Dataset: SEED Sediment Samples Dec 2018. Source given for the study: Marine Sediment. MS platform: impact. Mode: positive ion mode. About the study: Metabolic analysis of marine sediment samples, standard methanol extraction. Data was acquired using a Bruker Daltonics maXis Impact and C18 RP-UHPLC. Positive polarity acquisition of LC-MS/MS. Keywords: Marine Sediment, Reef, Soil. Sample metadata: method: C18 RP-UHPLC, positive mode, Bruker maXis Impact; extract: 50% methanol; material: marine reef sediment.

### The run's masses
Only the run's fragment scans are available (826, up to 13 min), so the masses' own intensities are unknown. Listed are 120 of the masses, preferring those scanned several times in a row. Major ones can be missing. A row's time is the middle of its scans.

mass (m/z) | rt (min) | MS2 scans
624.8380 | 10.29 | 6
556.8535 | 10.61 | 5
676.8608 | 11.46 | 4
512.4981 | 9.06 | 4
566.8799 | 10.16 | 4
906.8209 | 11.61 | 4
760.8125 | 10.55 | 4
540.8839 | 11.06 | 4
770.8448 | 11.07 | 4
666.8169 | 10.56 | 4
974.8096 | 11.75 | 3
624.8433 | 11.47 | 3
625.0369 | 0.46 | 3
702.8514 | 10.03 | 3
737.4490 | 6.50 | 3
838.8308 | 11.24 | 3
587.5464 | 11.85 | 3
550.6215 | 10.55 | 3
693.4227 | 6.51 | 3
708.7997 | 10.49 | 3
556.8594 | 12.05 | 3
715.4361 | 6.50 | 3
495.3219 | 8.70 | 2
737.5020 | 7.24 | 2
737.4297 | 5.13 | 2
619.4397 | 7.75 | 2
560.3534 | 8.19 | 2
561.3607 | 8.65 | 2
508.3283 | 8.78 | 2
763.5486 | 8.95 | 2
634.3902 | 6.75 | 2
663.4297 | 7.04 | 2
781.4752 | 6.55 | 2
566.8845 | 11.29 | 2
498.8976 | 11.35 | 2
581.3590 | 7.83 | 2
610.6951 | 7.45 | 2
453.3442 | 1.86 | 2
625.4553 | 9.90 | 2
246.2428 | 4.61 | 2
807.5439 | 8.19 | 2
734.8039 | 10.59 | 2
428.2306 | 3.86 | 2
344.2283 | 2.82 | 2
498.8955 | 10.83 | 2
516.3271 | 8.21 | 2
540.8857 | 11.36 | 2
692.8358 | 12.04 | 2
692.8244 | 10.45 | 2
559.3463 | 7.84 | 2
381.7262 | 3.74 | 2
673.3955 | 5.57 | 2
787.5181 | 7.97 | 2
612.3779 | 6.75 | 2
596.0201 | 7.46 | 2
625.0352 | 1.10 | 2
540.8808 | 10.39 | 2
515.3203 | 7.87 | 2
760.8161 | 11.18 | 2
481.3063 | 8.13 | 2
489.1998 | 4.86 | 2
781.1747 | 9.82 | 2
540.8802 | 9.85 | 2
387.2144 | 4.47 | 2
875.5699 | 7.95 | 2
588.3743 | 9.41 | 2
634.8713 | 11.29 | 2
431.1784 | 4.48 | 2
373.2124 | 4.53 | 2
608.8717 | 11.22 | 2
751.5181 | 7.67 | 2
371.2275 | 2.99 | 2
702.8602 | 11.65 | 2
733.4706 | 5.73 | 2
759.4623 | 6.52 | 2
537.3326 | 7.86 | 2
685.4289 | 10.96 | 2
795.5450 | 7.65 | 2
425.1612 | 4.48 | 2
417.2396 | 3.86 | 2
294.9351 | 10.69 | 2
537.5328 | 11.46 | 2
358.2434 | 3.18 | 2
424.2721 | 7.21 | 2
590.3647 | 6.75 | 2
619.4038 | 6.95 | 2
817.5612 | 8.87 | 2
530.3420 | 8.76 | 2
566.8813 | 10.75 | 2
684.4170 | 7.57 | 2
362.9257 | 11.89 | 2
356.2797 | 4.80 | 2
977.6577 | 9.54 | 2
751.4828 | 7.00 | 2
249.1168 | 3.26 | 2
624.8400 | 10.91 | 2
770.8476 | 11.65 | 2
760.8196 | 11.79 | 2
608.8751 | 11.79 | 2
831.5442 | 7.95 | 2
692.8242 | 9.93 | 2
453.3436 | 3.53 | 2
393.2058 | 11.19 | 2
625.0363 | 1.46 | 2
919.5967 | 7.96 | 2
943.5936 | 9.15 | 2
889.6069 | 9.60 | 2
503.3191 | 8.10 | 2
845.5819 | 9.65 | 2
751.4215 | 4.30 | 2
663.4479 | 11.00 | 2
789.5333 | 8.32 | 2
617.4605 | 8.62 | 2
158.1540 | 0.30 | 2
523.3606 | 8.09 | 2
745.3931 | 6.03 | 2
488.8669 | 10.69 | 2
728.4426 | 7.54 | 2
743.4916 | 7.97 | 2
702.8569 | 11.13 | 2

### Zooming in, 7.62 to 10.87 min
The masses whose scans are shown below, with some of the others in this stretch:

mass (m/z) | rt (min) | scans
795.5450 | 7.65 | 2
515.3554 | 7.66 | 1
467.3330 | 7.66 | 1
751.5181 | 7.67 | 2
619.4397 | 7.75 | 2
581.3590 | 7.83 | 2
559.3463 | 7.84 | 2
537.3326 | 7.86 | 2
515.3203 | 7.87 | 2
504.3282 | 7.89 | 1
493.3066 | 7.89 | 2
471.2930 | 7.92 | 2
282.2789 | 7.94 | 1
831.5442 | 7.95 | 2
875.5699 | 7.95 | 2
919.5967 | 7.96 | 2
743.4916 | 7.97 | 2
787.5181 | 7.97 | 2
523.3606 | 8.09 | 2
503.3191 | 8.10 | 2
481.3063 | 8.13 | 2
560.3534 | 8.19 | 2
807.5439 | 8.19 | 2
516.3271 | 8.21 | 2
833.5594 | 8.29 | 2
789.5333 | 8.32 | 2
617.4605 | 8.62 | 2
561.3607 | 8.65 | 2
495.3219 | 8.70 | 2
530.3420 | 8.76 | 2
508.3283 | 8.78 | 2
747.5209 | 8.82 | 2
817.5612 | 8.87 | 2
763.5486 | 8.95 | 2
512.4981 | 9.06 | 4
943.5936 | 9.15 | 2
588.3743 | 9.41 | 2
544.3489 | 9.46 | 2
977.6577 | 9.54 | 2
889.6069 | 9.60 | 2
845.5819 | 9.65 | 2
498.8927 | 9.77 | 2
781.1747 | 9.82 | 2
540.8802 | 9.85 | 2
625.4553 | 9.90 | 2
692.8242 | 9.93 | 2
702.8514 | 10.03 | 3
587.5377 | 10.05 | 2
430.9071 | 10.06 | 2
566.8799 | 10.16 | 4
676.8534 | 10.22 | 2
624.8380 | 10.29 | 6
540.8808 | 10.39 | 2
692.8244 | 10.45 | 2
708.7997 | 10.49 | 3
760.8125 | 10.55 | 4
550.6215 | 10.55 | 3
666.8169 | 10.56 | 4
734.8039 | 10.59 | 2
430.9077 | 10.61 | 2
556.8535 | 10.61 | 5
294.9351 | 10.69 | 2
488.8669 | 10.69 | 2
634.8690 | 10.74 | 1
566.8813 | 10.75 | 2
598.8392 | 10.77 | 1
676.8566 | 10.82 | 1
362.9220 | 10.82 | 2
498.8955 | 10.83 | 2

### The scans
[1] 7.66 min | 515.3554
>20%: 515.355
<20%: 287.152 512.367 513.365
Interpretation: Ion formula probably C26H52NaO8+.

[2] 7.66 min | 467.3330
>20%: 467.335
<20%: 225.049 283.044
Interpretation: Reads as siloxane background ion. A better scan would help confirm this. (p = 0.93)

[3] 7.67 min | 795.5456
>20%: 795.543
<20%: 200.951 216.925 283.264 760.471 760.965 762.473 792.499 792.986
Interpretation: Ion formula probably C39H80NaO14+. Another ion of the same compound would help confirm this.

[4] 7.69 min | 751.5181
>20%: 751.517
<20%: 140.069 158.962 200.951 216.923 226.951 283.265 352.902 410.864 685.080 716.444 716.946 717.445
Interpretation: Ion formula probably C37H76NaO13+. Another ion of the same compound would help confirm this.

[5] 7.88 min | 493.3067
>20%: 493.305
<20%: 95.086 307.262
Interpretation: Ion formula probably C30H41N2O4+. (p = 0.78).
Fragment ions:
493.305 C30H41N2O4+ (precursor)
307.262 C20H35O2+
95.086 C7H11+

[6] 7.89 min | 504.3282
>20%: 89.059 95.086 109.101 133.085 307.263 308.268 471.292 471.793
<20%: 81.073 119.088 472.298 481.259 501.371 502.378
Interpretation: By mass alone: 109.101 C8H13+, 95.086 C7H11+. Formula: undetermined. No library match.

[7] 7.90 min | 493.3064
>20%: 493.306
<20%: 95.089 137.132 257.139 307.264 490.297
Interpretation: Ion formula probably C30H41N2O4+. A better scan would help confirm this.

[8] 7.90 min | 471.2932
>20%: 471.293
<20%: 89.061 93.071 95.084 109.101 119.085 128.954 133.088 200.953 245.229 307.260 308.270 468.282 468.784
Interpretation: Ion formula probably C25H43O8+. A better scan would help confirm this.

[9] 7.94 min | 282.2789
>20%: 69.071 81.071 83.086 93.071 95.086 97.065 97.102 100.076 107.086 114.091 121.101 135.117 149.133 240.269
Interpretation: Likely the lipid FA 18:1 amide (C18H35NO, [M+H]+). (p = 0.77).
Fragment ions:
240.269 C16H34N+
149.133 C11H17+
135.117 C10H15+
121.101 C9H13+
114.091 C6H12NO+
107.086 C8H11+
100.076 C5H10NO+
97.102 C7H13+
97.065 C6H9O+
95.086 C7H11+
83.086 C6H11+

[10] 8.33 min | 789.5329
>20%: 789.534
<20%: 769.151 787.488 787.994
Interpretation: Ion formula probably C40H78NaO13+. Another ion of the same compound would help confirm this.

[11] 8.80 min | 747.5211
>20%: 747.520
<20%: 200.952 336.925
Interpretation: Ion formula probably C38H76NaO12+. A better scan would help confirm this. (p = 0.67).
Possible structures for C38H76O12 [M+Na]+ (probability):
CCCCCCCCCCCCCCCCCC(=O)OCCOCCOCCOCCOCCOCCOCCOCCOCCOCCO: 26%
other: 74%

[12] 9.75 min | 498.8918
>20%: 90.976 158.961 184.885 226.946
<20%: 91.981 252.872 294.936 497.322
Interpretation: Reads as inorganic or metal-containing ion. (p = 0.80)

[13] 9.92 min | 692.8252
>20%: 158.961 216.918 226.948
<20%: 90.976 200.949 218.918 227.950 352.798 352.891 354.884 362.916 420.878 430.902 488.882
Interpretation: Reads as inorganic or metal-containing ion. (p = 0.80)

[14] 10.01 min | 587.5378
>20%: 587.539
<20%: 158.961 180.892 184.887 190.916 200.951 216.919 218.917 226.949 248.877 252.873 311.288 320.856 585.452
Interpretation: Reads as inorganic or metal-containing ion. (p = 0.80)

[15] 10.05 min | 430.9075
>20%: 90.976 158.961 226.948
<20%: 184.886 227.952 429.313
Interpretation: Reads as inorganic or metal-containing ion. (p = 0.80)

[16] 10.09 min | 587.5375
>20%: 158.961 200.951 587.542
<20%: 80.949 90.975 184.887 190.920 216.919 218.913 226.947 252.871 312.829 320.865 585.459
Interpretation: Reads as inorganic or metal-containing ion. (p = 0.80)

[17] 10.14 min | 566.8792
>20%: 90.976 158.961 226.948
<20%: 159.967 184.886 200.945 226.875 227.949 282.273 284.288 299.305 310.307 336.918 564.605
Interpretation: Reads as inorganic or metal-containing ion. (p = 0.80)

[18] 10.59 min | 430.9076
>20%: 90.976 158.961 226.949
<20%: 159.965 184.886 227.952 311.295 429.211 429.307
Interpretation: Reads as inorganic or metal-containing ion. (p = 0.80)

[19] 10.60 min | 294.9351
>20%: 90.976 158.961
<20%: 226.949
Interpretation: Reads as inorganic or metal-containing ion. (p = 0.80)

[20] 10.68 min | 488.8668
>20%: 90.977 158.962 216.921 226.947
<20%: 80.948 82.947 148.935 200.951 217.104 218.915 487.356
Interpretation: Reads as inorganic or metal-containing ion. (p = 0.80)

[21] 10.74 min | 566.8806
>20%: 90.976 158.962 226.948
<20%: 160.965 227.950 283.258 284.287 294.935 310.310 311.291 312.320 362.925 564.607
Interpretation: Reads as inorganic or metal-containing ion. (p = 0.80)

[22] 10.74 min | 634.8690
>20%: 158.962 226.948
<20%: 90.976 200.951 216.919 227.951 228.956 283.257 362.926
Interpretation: Reads as inorganic or metal-containing ion. (p = 0.80)

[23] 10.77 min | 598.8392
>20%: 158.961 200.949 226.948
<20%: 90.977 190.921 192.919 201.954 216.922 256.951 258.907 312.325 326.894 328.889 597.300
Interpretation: Reads as inorganic or metal-containing ion. (p = 0.80)

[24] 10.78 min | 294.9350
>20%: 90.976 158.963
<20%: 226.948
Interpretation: Reads as inorganic or metal-containing ion. (p = 0.80)

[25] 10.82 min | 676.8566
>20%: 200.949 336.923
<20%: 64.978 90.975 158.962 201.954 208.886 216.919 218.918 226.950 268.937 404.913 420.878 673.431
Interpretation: Reads as inorganic or metal-containing ion. (p = 0.80)

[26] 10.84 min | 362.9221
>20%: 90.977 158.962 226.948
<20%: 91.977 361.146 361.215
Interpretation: Reads as inorganic or metal-containing ion. (p = 0.80)

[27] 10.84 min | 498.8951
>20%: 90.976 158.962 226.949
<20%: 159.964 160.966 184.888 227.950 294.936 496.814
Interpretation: Reads as inorganic or metal-containing ion. (p = 0.80)

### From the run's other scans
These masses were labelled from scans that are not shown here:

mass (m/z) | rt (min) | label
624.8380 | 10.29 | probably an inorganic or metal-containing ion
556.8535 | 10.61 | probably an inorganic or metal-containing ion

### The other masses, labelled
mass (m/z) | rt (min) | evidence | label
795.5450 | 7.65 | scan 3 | tentatively C39H80NaO14+
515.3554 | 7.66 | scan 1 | tentatively C26H52NaO8+
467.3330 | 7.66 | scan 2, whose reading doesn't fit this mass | not assigned
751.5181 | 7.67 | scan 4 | tentatively C37H76NaO13+
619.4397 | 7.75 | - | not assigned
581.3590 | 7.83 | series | probably a PEG-type polymer or detergent, one of a series 44.026 Da apart in neutral mass
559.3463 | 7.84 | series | probably a PEG-type polymer or detergent, one of a series 44.026 Da apart in neutral mass
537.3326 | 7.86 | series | probably a PEG-type polymer or detergent, one of a series 44.026 Da apart in neutral mass
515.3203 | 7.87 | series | probably a PEG-type polymer or detergent, one of a series 44.026 Da apart in neutral mass
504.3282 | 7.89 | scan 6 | not assigned
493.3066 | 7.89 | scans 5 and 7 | tentatively C30H41N2O4+
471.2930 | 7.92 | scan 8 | tentatively C25H43O8+, in a PEG-type series, so probably a contaminant
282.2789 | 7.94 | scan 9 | likely FA 18:1 amide, C18H35NO [M+H]+, usually a lab contaminant
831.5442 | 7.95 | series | probably a PEG-type polymer or detergent, one of a series 44.026 Da apart in neutral mass
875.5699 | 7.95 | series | probably a PEG-type polymer or detergent, one of a series 44.026 Da apart in neutral mass
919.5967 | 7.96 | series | probably a PEG-type polymer or detergent, one of a series 44.026 Da apart in neutral mass
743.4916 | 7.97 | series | probably a PEG-type polymer or detergent, one of a series 44.026 Da apart in neutral mass
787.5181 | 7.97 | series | probably a PEG-type polymer or detergent, one of a series 44.026 Da apart in neutral mass
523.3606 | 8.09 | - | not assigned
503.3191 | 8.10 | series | probably a PEG-type polymer or detergent, one of a series 44.026 Da apart in neutral mass
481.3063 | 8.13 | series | probably a PEG-type polymer or detergent, one of a series 44.026 Da apart in neutral mass
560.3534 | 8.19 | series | probably a PEG-type polymer or detergent, one of a series 44.026 Da apart in neutral mass
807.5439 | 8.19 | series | probably a PEG-type polymer or detergent, one of a series 44.026 Da apart in neutral mass
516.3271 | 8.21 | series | probably a PEG-type polymer or detergent, one of a series 44.026 Da apart in neutral mass
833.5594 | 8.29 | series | probably a PEG-type polymer or detergent, one of a series 44.026 Da apart in neutral mass
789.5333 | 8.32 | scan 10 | tentatively C40H78NaO13+, in a PEG-type series, so probably a contaminant
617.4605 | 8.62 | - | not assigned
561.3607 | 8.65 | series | probably a PEG-type polymer or detergent, one of a series 44.026 Da apart in neutral mass
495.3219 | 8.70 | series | probably a PEG-type polymer or detergent, one of a series 44.026 Da apart in neutral mass
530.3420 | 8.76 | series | probably a PEG-type polymer or detergent, one of a series 44.026 Da apart in neutral mass
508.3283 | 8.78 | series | probably a PEG-type polymer or detergent, one of a series 44.026 Da apart in neutral mass
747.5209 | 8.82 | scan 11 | tentatively C38H76NaO12+
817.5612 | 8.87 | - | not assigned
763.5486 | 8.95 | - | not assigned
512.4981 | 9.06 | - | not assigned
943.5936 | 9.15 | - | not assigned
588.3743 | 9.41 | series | probably a PEG-type polymer or detergent, one of a series 44.026 Da apart in neutral mass
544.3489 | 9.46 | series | probably a PEG-type polymer or detergent, one of a series 44.026 Da apart in neutral mass
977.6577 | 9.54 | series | probably a PEG-type polymer or detergent, one of a series 44.026 Da apart in neutral mass
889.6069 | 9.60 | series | probably a PEG-type polymer or detergent, one of a series 44.026 Da apart in neutral mass
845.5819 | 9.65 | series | probably a PEG-type polymer or detergent, one of a series 44.026 Da apart in neutral mass
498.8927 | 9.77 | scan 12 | probably an inorganic or metal-containing ion
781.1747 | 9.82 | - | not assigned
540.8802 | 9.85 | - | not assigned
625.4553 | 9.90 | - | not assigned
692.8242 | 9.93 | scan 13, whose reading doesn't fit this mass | not assigned
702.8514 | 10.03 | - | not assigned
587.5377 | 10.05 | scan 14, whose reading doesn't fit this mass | not assigned
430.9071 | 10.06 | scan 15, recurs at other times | probably an inorganic or metal-containing ion (perhaps background, or a peak's tail)
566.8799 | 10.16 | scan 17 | probably an inorganic or metal-containing ion
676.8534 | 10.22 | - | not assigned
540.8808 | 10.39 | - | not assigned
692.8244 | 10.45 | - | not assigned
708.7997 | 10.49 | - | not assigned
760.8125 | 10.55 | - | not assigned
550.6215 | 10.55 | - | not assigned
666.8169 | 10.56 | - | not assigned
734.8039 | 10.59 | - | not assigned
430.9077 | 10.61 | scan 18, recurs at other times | probably an inorganic or metal-containing ion (perhaps background, or a peak's tail)
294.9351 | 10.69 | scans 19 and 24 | probably an inorganic or metal-containing ion
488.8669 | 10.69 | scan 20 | probably an inorganic or metal-containing ion
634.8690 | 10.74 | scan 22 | probably an inorganic or metal-containing ion
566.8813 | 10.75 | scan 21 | probably an inorganic or metal-containing ion
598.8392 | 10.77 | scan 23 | probably an inorganic or metal-containing ion
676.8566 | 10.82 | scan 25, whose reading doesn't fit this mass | not assigned
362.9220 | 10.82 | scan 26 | probably an inorganic or metal-containing ion
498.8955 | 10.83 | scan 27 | probably an inorganic or metal-containing ion